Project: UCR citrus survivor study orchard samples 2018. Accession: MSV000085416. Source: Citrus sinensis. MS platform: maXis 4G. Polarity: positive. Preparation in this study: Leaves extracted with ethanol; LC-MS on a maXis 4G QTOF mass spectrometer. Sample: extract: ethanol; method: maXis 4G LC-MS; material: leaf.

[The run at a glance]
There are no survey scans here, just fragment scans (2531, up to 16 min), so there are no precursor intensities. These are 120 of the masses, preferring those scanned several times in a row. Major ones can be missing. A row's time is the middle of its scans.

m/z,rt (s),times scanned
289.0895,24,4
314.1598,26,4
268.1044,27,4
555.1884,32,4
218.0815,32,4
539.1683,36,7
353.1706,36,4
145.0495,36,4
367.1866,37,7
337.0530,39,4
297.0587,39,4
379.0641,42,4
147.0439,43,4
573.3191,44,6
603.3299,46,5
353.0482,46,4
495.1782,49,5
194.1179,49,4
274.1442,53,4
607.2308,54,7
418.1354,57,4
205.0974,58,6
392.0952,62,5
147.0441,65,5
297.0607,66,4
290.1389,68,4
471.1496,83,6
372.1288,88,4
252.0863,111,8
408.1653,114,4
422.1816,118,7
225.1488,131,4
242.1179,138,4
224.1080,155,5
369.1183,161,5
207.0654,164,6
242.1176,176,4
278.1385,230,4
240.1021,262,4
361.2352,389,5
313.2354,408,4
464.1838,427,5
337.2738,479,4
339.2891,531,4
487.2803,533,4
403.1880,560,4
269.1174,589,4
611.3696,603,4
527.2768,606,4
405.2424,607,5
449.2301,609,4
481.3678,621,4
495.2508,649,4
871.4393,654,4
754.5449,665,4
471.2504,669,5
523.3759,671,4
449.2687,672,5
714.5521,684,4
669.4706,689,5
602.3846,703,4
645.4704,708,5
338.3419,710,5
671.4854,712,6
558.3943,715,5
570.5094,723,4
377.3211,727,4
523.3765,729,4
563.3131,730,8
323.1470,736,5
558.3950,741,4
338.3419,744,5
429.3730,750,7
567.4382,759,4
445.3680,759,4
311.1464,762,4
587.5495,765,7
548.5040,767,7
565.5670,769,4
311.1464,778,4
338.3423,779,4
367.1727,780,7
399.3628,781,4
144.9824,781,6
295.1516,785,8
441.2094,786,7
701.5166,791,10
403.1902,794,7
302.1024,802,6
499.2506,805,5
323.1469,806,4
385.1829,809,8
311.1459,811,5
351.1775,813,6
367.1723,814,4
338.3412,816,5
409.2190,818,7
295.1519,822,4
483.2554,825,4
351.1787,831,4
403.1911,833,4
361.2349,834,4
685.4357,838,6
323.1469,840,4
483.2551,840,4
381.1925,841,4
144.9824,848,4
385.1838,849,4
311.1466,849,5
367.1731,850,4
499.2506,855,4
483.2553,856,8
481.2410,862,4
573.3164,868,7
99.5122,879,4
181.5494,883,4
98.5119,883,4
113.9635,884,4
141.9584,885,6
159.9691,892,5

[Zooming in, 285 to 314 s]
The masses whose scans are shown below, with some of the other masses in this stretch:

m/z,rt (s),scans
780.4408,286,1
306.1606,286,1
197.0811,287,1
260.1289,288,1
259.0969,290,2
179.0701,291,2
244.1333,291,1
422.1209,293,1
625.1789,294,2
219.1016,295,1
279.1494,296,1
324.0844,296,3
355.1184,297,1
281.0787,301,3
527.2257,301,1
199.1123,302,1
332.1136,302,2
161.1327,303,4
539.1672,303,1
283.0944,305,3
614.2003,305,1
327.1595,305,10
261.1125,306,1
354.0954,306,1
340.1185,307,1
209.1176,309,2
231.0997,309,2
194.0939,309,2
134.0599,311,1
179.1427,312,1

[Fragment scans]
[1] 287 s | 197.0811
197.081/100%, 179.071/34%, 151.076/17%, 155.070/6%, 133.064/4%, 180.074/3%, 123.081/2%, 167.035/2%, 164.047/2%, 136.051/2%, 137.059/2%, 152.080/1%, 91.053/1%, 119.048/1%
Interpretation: C10H12O4, seen as [M+H]+. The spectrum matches Xanthoxylin, COc1cc(O)c(C(C)=O)c(OC)c1 (MSI level 2). Stereochemistry is not determined.
Peak formulas, by exact mass: m/z 197.081 C10H13O4+ (precursor); m/z 179.071 C10H11O3+ loss of H2O; m/z 155.070 C8H11O3+ loss of C2H2O; m/z 151.076 C9H11O2+ loss of CH2O2; m/z 137.059 C8H9O2+ loss of C2H4O2; m/z 133.064 C9H9O+ loss of CH2O2 + H2O; m/z 123.081 C8H11O+ loss of C2H2O3; m/z 119.048 C8H7O+ loss of C2H6O3; m/z 91.053 C7H7+

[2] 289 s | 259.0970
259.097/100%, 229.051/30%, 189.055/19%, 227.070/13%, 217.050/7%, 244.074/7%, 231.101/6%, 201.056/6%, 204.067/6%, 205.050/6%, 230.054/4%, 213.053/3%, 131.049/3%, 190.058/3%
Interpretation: Composition C15H15O4+; not identified further.
Peak formulas, by exact mass: m/z 259.097 C15H15O4+ (precursor); m/z 244.074 C14H12O4+•; m/z 231.101 C14H15O3+ loss of CO; m/z 229.051 C13H9O4+ loss of C2H6; m/z 227.070 C14H11O3+ loss of CH4O; m/z 217.050 C12H9O4+ loss of C3H6; m/z 205.050 C11H9O4+ loss of C4H6; m/z 201.056 C12H9O3+ loss of C3H6O; m/z 189.055 C11H9O3+ loss of C4H6O; m/z 131.049 C9H7O+

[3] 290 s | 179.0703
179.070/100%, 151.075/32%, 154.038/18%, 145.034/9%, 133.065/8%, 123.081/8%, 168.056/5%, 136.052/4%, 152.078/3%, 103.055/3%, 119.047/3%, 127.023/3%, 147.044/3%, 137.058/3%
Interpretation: Elutes with scan 1, and together they fit one molecule, C10H12O4, as [M+H]+ there and [M+H-H2O]+ here. That would make the ion C10H11O3+.
Peak formulas, by exact mass: m/z 179.070 C10H11O3+ (precursor); m/z 151.075 C9H11O2+ loss of CO; m/z 147.044 C9H7O2+ loss of CH4O; m/z 136.052 C8H8O2+•; m/z 133.065 C9H9O+ loss of CH2O2; m/z 123.081 C8H11O+ loss of C2O2; m/z 103.055 C8H7+ loss of C2H4O3

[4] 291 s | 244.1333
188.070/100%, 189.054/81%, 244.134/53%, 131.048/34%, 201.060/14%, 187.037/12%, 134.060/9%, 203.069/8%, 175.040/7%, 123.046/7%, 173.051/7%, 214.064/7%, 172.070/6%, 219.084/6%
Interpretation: C15H18NO2+; most likely C15H17NO2 as [M+H]+. No structure assigned. This scan alone may not settle the call.
Chance of each structure for C15H17NO2 [M+H]+: Cn1c(=O)c2c(c3ccccc31)OC(C)(C)CC2, p=0.16; other, p=0.84
Peak formulas, by exact mass: m/z 244.134 C15H18NO2+ (precursor); m/z 188.070 C11H10NO2+ loss of C4H8; m/z 134.060 C8H8NO+; m/z 131.048 C9H7O+

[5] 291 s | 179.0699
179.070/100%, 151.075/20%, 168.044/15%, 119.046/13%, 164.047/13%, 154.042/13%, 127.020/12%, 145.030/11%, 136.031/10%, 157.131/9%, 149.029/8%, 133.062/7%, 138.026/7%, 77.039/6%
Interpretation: Elutes with scan 1, and together they fit one molecule, C10H12O4, as [M+H]+ there and [M+H-H2O]+ here. Without that clue: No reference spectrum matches. No confident formula. Mass differences fit CO to 151.075. Small ions: 77.039 C6H5+.

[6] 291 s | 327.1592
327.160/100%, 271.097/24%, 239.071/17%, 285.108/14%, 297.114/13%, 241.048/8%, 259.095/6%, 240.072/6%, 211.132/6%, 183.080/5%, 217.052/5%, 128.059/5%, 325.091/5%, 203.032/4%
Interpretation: Composition C20H23O4+; not identified further. This scan alone may not settle the call.

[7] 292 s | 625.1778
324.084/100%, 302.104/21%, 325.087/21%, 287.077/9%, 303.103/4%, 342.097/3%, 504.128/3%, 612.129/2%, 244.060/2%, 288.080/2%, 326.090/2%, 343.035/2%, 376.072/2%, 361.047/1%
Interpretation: Composition C32H30N2NaO10+; not identified further.
Peak formulas, by exact mass: m/z 324.084 C16H15NNaO5+; m/z 302.104 C16H16NO5+

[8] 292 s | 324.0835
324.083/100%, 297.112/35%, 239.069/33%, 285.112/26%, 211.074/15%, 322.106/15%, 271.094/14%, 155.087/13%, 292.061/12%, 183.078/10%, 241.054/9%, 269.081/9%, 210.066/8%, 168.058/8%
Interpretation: Ion formula probably C16H15NNaO5+. Another ion of the same compound would help confirm this.

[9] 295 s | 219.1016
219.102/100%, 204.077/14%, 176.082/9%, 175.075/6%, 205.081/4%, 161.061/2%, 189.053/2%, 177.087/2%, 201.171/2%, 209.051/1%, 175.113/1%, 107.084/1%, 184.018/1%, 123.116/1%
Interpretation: Ion formula probably C13H15O3+. This scan alone may not settle the call.
Peak formulas, by exact mass: m/z 219.102 C13H15O3+ (precursor); m/z 204.077 C12H12O3+•; m/z 176.082 C11H12O2+•; m/z 175.113 C12H15O+ loss of CO2; m/z 175.075 C11H11O2+ loss of C2H4O

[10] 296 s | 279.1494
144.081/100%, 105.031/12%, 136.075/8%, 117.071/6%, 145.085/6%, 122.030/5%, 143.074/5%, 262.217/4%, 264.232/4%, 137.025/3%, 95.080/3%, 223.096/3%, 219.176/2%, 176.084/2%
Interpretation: C18H19N2O+; most likely C18H18N2O as [M+H]+. No structure assigned. This scan alone may not settle the call.
Chance of each structure for C18H18N2O [M+H]+: N-[2-(1H-indol-3-yl)ethyl]-2-phenylacetamide, O=C(Cc1ccccc1)NCCc1c[nH]c2ccccc12, p=0.16; other, p=0.84
Peak formulas, by exact mass: m/z 144.081 C10H10N+; m/z 136.075 C8H10NO+

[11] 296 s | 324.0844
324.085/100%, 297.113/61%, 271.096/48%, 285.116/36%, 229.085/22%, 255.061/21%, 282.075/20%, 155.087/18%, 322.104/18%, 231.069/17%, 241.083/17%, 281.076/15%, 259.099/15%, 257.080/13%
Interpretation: Composition C16H15NNaO5+; not identified further. Another ion of the same compound would help confirm this.

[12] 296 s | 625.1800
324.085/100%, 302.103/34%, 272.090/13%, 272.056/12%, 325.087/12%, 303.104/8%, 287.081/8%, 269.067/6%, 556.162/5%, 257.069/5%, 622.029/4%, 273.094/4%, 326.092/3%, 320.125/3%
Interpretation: Composition C32H30N2NaO10+; not identified further.
Peak formulas, by exact mass: m/z 556.162 C31H26NO9+ loss of CH4NNaO; m/z 302.103 C16H16NO5+; m/z 272.056 C14H10NO5+; m/z 269.067 C16H10N2NaO+

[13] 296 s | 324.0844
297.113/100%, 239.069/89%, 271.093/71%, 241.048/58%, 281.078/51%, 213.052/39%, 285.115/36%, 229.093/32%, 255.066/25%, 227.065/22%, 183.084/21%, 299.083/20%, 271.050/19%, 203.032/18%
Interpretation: Composition C16H15NNaO5+; not identified further. Another ion of the same compound would help confirm this.

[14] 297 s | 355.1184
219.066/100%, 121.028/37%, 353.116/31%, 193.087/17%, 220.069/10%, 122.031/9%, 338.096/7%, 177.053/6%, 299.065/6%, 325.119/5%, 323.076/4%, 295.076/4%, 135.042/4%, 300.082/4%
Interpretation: Composition C20H19O6+; not identified further. This scan alone may not settle the call.
Chance of each structure for C20H18O6 [M+H]+: CC1(C)C=Cc2c(cc(O)c3c2OC(c2ccc(O)cc2)C(O)C3=O)O1, p=0.12; C=C(C)C1Cc2c(cc3c(c2O)C(=O)C(O)C(c2ccc(O)cc2)O3)O1, p=0.08; CC1(C)C=Cc2c(cc3c(c2O)C(=O)CC(c2c(O)cccc2O)O3)O1, p=0.05; other, p=0.75
Peak formulas, by exact mass: m/z 219.066 C12H11O4+; m/z 193.087 C11H13O3+; m/z 121.028 C7H5O2+

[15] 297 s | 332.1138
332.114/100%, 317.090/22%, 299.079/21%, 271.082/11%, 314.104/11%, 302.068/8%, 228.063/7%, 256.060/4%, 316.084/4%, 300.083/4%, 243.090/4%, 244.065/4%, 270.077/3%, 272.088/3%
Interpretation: C17H18NO6+; most likely C17H17NO6 as [M+H]+. No structure assigned.
Peak formulas, by exact mass: m/z 332.114 C17H18NO6+ (precursor); m/z 317.090 C16H15NO6+•; m/z 314.104 C17H16NO5+ loss of H2O; m/z 299.079 C16H13NO5+•; m/z 271.082 C15H13NO4+•; m/z 270.077 C15H12NO4+ loss of C2H6O2; m/z 256.060 C14H10NO4+ loss of C3H8O2; m/z 243.090 C14H13NO3+•; m/z 228.063 C10H12O6+•

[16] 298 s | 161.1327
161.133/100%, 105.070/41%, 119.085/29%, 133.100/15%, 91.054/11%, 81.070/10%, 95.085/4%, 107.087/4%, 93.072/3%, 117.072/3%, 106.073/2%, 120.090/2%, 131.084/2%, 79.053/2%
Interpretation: Composition C12H17+; not identified further.
Peak formulas, by exact mass: m/z 161.133 C12H17+ (precursor); m/z 119.085 C9H11+ loss of C3H6; m/z 105.070 C8H9+ loss of C4H8; m/z 95.085 C7H11+ loss of C5H6; m/z 91.054 C7H7+ loss of C5H10; m/z 81.070 C6H9+ loss of C6H8

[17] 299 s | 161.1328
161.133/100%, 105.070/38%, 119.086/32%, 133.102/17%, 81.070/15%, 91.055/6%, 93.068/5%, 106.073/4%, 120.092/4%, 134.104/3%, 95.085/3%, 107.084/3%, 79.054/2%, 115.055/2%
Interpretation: Composition C12H17+; not identified further.
Peak formulas, by exact mass: m/z 161.133 C12H17+ (precursor); m/z 133.102 C10H13+ loss of C2H4; m/z 119.086 C9H11+ loss of C3H6; m/z 105.070 C8H9+ loss of C4H8; m/z 95.085 C7H11+ loss of C5H6; m/z 91.055 C7H7+ loss of C5H10; m/z 81.070 C6H9+ loss of C6H8; m/z 79.054 C6H7+ loss of C6H10

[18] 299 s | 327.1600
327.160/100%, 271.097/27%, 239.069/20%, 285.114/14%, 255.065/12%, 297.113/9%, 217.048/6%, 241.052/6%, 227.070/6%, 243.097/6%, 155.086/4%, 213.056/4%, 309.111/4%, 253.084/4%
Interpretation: C20H23O4+; most likely C20H22O4 as [M+H]+. No structure assigned.
Chance of each structure for C20H22O4 [M+H]+: Dentatin, C=CC(C)(C)c1c2c(c(OC)c3ccc(=O)oc13)C=CC(C)(C)O2, p=0.29; C=CC(C)(C)c1c(OC)c2c(c3ccc(=O)oc13)OC(C)(C)C=C2, p=0.17; other, p=0.54
Peak formulas, by exact mass: m/z 327.160 C20H23O4+ (precursor); m/z 297.113 C18H17O4+ loss of C2H6; m/z 285.114 C17H17O4+ loss of C3H6; m/z 271.097 C16H15O4+ loss of C4H8; m/z 255.065 C15H11O4+ loss of C5H12; m/z 253.084 C16H13O3+ loss of C4H10O; m/z 239.069 C15H11O3+ loss of C5H12O; m/z 227.070 C14H11O3+; m/z 217.048 C12H9O4+; m/z 213.056 C13H9O3+; m/z 155.086 C12H11+

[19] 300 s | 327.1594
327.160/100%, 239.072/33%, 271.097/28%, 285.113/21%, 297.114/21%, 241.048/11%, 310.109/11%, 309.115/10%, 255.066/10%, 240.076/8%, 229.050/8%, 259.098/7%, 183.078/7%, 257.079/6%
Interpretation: C20H23O4+; most likely C20H22O4 as [M+H]+. No structure assigned.
Chance of each structure for C20H22O4 [M+H]+: Dentatin, C=CC(C)(C)c1c2c(c(OC)c3ccc(=O)oc13)C=CC(C)(C)O2, p=0.29; C=CC(C)(C)c1c(OC)c2c(c3ccc(=O)oc13)OC(C)(C)C=C2, p=0.17; other, p=0.54
Peak formulas, by exact mass: m/z 327.160 C20H23O4+ (precursor); m/z 297.114 C18H17O4+ loss of C2H6; m/z 285.113 C17H17O4+ loss of C3H6; m/z 271.097 C16H15O4+ loss of C4H8; m/z 259.098 C15H15O4+ loss of C5H8; m/z 255.066 C15H11O4+ loss of C5H12; m/z 241.048 C14H9O4+ loss of C6H14; m/z 229.050 C13H9O4+ loss of C7H14

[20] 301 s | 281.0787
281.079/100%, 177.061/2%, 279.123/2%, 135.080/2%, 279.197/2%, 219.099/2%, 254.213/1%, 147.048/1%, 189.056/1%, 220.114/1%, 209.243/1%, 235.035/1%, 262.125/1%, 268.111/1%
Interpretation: Ion formula probably C15H14NaO4+. This scan alone may not settle the call.

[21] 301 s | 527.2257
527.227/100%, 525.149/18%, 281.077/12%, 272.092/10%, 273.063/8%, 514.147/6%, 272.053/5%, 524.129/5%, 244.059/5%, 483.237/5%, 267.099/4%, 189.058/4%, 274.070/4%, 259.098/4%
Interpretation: Ion formula probably C27H36NaO9+. This scan alone may not settle the call.

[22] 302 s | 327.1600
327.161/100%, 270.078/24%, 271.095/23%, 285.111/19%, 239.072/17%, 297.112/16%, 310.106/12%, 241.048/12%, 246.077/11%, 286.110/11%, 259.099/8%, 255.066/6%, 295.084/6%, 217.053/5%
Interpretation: Composition C20H23O4+; not identified further. This scan alone may not settle the call.

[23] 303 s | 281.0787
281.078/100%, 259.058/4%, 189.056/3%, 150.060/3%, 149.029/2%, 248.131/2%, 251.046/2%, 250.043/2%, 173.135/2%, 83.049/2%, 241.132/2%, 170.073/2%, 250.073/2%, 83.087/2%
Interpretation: Ion formula probably C15H14NaO4+. This scan alone may not settle the call.

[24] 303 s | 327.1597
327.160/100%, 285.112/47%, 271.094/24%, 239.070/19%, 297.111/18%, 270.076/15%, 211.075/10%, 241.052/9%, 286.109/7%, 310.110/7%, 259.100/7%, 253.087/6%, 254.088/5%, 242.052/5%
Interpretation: C20H23O4+; most likely C20H22O4 as [M+H]+. No structure assigned. This scan alone may not settle the call.
Chance of each structure for C20H22O4 [M+H]+: Dentatin, C=CC(C)(C)c1c2c(c(OC)c3ccc(=O)oc13)C=CC(C)(C)O2, p=0.26; C=CCc1cc(O)c(O)c(-c2cc(CC=C)cc(OC)c2OC)c1, p=0.06; CC=CCc1c(C=Cc2ccc(O)c(OC)c2)cc(O)cc1OC, p=0.05; other, p=0.63
Peak formulas, by exact mass: m/z 327.160 C20H23O4+ (precursor); m/z 297.111 C18H17O4+ loss of C2H6; m/z 285.112 C17H17O4+ loss of C3H6; m/z 253.087 C16H13O3+ loss of C4H10O; m/z 239.070 C15H11O3+ loss of C5H12O; m/z 211.075 C14H11O2+

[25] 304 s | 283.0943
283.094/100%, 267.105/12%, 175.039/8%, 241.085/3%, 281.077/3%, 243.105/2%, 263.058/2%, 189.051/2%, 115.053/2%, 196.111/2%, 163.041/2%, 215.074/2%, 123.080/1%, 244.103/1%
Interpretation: Ion formula probably C15H16NaO4+.

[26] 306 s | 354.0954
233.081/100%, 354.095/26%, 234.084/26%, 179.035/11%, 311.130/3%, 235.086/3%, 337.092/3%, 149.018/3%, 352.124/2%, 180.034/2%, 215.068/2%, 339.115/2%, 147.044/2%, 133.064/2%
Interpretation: Comes out with scan 15, and together they fit one molecule, C17H17NO6, as [M+H]+ there and [M+Na]+ here. The ion is then C17H17NNaO6+.
Peak formulas, by exact mass: m/z 354.095 C17H17NNaO6+ (precursor); m/z 233.081 C13H13O4+; m/z 179.035 C10H6NNaO+•

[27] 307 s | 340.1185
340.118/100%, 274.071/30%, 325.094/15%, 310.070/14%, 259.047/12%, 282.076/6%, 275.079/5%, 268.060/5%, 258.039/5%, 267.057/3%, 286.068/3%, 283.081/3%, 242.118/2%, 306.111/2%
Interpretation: C19H18NO5+; most likely C19H17NO5 as [M+H]+. No structure assigned.
Peak formulas, by exact mass: m/z 340.118 C19H18NO5+ (precursor); m/z 325.094 C18H15NO5+•; m/z 310.070 C17H12NO5+ loss of C2H6; m/z 282.076 C16H12NO4+ loss of C3H6O; m/z 275.079 C14H13NO5+•; m/z 274.071 C14H12NO5+ loss of C5H6; m/z 268.060 C15H10NO4+ loss of C4H8O; m/z 259.047 C13H9NO5+•; m/z 258.039 C13H8NO5+ loss of C6H10; m/z 242.118 C15H16NO2+ loss of C4H2O3

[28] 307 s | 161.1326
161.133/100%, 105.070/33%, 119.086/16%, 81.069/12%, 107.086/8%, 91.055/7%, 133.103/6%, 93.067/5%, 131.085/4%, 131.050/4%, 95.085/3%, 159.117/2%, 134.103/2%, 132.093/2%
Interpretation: Composition C12H17+; not identified further.
Peak formulas, by exact mass: m/z 161.133 C12H17+ (precursor); m/z 131.085 C10H11+ loss of C2H6; m/z 119.086 C9H11+ loss of C3H6; m/z 107.086 C8H11+ loss of C4H6; m/z 105.070 C8H9+ loss of C4H8; m/z 95.085 C7H11+ loss of C5H6; m/z 91.055 C7H7+ loss of C5H10; m/z 81.069 C6H9+ loss of C6H8

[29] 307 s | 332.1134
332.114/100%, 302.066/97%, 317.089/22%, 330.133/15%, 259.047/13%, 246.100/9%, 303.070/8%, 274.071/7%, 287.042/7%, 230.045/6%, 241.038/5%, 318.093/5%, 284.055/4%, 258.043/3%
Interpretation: Tentatively Citibrasine, COc1c(OC)c(OC)c2c(c1O)c(=O)c1cccc(O)c1n2C or a related isomer (C17H17NO6, [M+H]+).
Chance of each structure for C17H17NO6 [M+H]+: Citibrasine, COc1c(OC)c(OC)c2c(c1O)c(=O)c1cccc(O)c1n2C, p=0.18; other, p=0.82
Peak formulas, by exact mass: m/z 332.114 C17H18NO6+ (precursor); m/z 317.089 C16H15NO6+•; m/z 302.066 C15H12NO6+ loss of C2H6; m/z 284.055 C15H10NO5+; m/z 274.071 C14H12NO5+ loss of C3H6O; m/z 259.047 C13H9NO5+•; m/z 230.045 C12H8NO4+

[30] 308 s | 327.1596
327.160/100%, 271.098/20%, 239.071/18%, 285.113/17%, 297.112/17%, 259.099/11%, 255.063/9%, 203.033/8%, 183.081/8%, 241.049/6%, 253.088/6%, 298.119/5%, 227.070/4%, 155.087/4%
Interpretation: C20H23O4+; most likely C20H22O4 as [M+H]+. No structure assigned.
Chance of each structure for C20H22O4 [M+H]+: Dentatin, C=CC(C)(C)c1c2c(c(OC)c3ccc(=O)oc13)C=CC(C)(C)O2, p=0.29; C=CC(C)(C)c1c(OC)c2c(c3ccc(=O)oc13)OC(C)(C)C=C2, p=0.17; other, p=0.54
Peak formulas, by exact mass: m/z 327.160 C20H23O4+ (precursor); m/z 298.119 C18H18O4+•; m/z 297.112 C18H17O4+ loss of C2H6; m/z 285.113 C17H17O4+ loss of C3H6; m/z 271.098 C16H15O4+ loss of C4H8; m/z 241.049 C14H9O4+ loss of C6H14; m/z 239.071 C15H11O3+ loss of C5H12O; m/z 227.070 C14H11O3+; m/z 203.033 C11H7O4+; m/z 183.081 C13H11O+

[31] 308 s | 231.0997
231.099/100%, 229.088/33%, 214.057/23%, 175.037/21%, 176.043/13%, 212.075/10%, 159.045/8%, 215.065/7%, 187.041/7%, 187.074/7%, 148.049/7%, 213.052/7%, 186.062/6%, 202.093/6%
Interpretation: Composition C12H16NaO3+; not identified further. Another ion of the same compound would help confirm this.

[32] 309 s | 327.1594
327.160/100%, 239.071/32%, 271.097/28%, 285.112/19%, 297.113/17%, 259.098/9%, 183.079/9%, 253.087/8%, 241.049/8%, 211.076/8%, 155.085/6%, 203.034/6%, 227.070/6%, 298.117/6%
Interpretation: Composition C20H23O4+; not identified further.
Peak formulas, by exact mass: m/z 327.160 C20H23O4+ (precursor); m/z 297.113 C18H17O4+ loss of C2H6; m/z 285.112 C17H17O4+ loss of C3H6; m/z 271.097 C16H15O4+ loss of C4H8; m/z 259.098 C15H15O4+ loss of C5H8; m/z 253.087 C16H13O3+ loss of C4H10O; m/z 241.049 C14H9O4+ loss of C6H14; m/z 239.071 C15H11O3+ loss of C5H12O; m/z 227.070 C14H11O3+; m/z 211.076 C14H11O2+; m/z 203.034 C11H7O4+; m/z 155.085 C12H11+

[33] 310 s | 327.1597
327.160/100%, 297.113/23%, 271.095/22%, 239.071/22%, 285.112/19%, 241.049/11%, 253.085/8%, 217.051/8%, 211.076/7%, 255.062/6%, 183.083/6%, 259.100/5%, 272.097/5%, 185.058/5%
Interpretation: C20H23O4+; most likely C20H22O4 as [M+H]+. No structure assigned.
Chance of each structure for C20H22O4 [M+H]+: Dentatin, C=CC(C)(C)c1c2c(c(OC)c3ccc(=O)oc13)C=CC(C)(C)O2, p=0.29; C=CC(C)(C)c1c(OC)c2c(c3ccc(=O)oc13)OC(C)(C)C=C2, p=0.17; other, p=0.54
Peak formulas, by exact mass: m/z 327.160 C20H23O4+ (precursor); m/z 297.113 C18H17O4+ loss of C2H6; m/z 285.112 C17H17O4+ loss of C3H6; m/z 271.095 C16H15O4+ loss of C4H8; m/z 253.085 C16H13O3+ loss of C4H10O; m/z 241.049 C14H9O4+ loss of C6H14; m/z 239.071 C15H11O3+ loss of C5H12O; m/z 217.051 C12H9O4+; m/z 211.076 C14H11O2+

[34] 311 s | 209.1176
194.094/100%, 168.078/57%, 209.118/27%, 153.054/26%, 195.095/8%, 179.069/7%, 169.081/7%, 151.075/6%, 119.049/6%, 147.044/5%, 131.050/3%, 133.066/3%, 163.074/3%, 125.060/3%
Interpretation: Composition C12H17O3+; not identified further. Class: Phenol ethers.
Peak formulas, by exact mass: m/z 209.118 C12H17O3+ (precursor); m/z 194.094 C11H14O3+•; m/z 179.069 C10H11O3+ loss of C2H6; m/z 168.078 C9H12O3+•; m/z 153.054 C8H9O3+ loss of C4H8; m/z 151.075 C9H11O2+ loss of C3H6O; m/z 147.044 C9H7O2+; m/z 119.049 C8H7O+ loss of C4H10O2

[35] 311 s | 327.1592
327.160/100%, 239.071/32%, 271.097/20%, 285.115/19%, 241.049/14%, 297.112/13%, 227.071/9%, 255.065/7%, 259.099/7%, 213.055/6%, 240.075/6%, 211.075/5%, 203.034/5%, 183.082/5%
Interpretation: C20H23O4+; most likely C20H22O4 as [M+H]+. No structure assigned.
Chance of each structure for C20H22O4 [M+H]+: Dentatin, C=CC(C)(C)c1c2c(c(OC)c3ccc(=O)oc13)C=CC(C)(C)O2, p=0.29; C=CC(C)(C)c1c(OC)c2c(c3ccc(=O)oc13)OC(C)(C)C=C2, p=0.17; other, p=0.54
Peak formulas, by exact mass: m/z 327.160 C20H23O4+ (precursor); m/z 297.112 C18H17O4+ loss of C2H6; m/z 271.097 C16H15O4+ loss of C4H8; m/z 255.065 C15H11O4+ loss of C5H12; m/z 241.049 C14H9O4+ loss of C6H14; m/z 239.071 C15H11O3+ loss of C5H12O; m/z 227.071 C14H11O3+; m/z 213.055 C13H9O3+; m/z 211.075 C14H11O2+; m/z 203.034 C11H7O4+

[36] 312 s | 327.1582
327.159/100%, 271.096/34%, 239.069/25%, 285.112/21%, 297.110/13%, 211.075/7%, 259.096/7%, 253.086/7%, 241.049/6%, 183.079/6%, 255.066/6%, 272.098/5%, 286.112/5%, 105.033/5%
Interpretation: C20H23O4+; most likely C20H22O4 as [M+H]+. No structure assigned.
Chance of each structure for C20H22O4 [M+H]+: Dentatin, C=CC(C)(C)c1c2c(c(OC)c3ccc(=O)oc13)C=CC(C)(C)O2, p=0.29; C=CC(C)(C)c1c(OC)c2c(c3ccc(=O)oc13)OC(C)(C)C=C2, p=0.17; other, p=0.54
Peak formulas, by exact mass: m/z 327.159 C20H23O4+ (precursor); m/z 297.110 C18H17O4+ loss of C2H6; m/z 285.112 C17H17O4+ loss of C3H6; m/z 271.096 C16H15O4+ loss of C4H8; m/z 259.096 C15H15O4+ loss of C5H8; m/z 255.066 C15H11O4+ loss of C5H12; m/z 253.086 C16H13O3+ loss of C4H10O; m/z 241.049 C14H9O4+ loss of C6H14; m/z 239.069 C15H11O3+ loss of C5H12O; m/z 211.075 C14H11O2+; m/z 183.079 C13H11O+; m/z 105.033 C7H5O+

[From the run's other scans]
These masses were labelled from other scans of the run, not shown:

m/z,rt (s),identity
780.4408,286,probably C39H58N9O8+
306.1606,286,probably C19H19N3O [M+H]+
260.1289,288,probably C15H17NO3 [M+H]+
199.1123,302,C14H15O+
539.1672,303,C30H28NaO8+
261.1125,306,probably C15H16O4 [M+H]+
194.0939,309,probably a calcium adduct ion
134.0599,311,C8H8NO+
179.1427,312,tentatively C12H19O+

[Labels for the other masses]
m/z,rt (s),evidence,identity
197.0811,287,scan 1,"putatively Xanthoxylin, C10H12O4 [M+H]+"
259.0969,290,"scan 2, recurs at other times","C15H15O4+ (perhaps background, or a peak's tail)"
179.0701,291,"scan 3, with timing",probably [M+H-H2O]+ of the molecule that gives 197.0811 (putatively Xanthoxylin)
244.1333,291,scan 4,probably C15H17NO2 [M+H]+
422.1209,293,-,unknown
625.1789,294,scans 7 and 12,C32H30N2NaO10+
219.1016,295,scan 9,tentatively C13H15O3+
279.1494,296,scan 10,probably C18H18N2O [M+H]+
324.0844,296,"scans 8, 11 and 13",tentatively C16H15NNaO5+
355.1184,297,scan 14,probably C20H19O6+
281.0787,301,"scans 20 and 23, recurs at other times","tentatively C15H14NaO4+ (perhaps background, or a peak's tail)"
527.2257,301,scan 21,tentatively C27H36NaO9+
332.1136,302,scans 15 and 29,"tentatively Citibrasine or an isomer, C17H17NO6 [M+H]+"
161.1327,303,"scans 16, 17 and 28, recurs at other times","C12H17+ (perhaps background, or a peak's tail)"
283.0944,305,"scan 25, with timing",probably [M+Na]+ of the molecule that gives 261.1125 (C15H16O4)
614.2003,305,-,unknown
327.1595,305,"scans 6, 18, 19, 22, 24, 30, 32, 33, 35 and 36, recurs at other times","probably C20H22O4 [M+H]+ (perhaps background, or a peak's tail)"
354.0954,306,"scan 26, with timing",probably [M+Na]+ of the molecule that gives 332.1136 (tentatively Citibrasine or an isomer)
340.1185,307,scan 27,probably C19H17NO5 [M+H]+
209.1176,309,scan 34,C12H17O3+
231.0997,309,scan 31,probably C12H16NaO3+

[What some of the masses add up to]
- At 287 s, 2 masses probably come from one molecule, putatively Xanthoxylin (C10H12O4): 197.0811 [M+H]+ and 179.0701 [M+H-H2O]+.
- At 302 s, 2 masses probably come from one molecule, tentatively Citibrasine or an isomer (C17H17NO6): 332.1136 [M+H]+ and 354.0954 [M+Na]+.
- At 306 s, 2 masses probably come from one molecule, C15H16O4: 261.1125 [M+H]+ and 283.0944 [M+Na]+.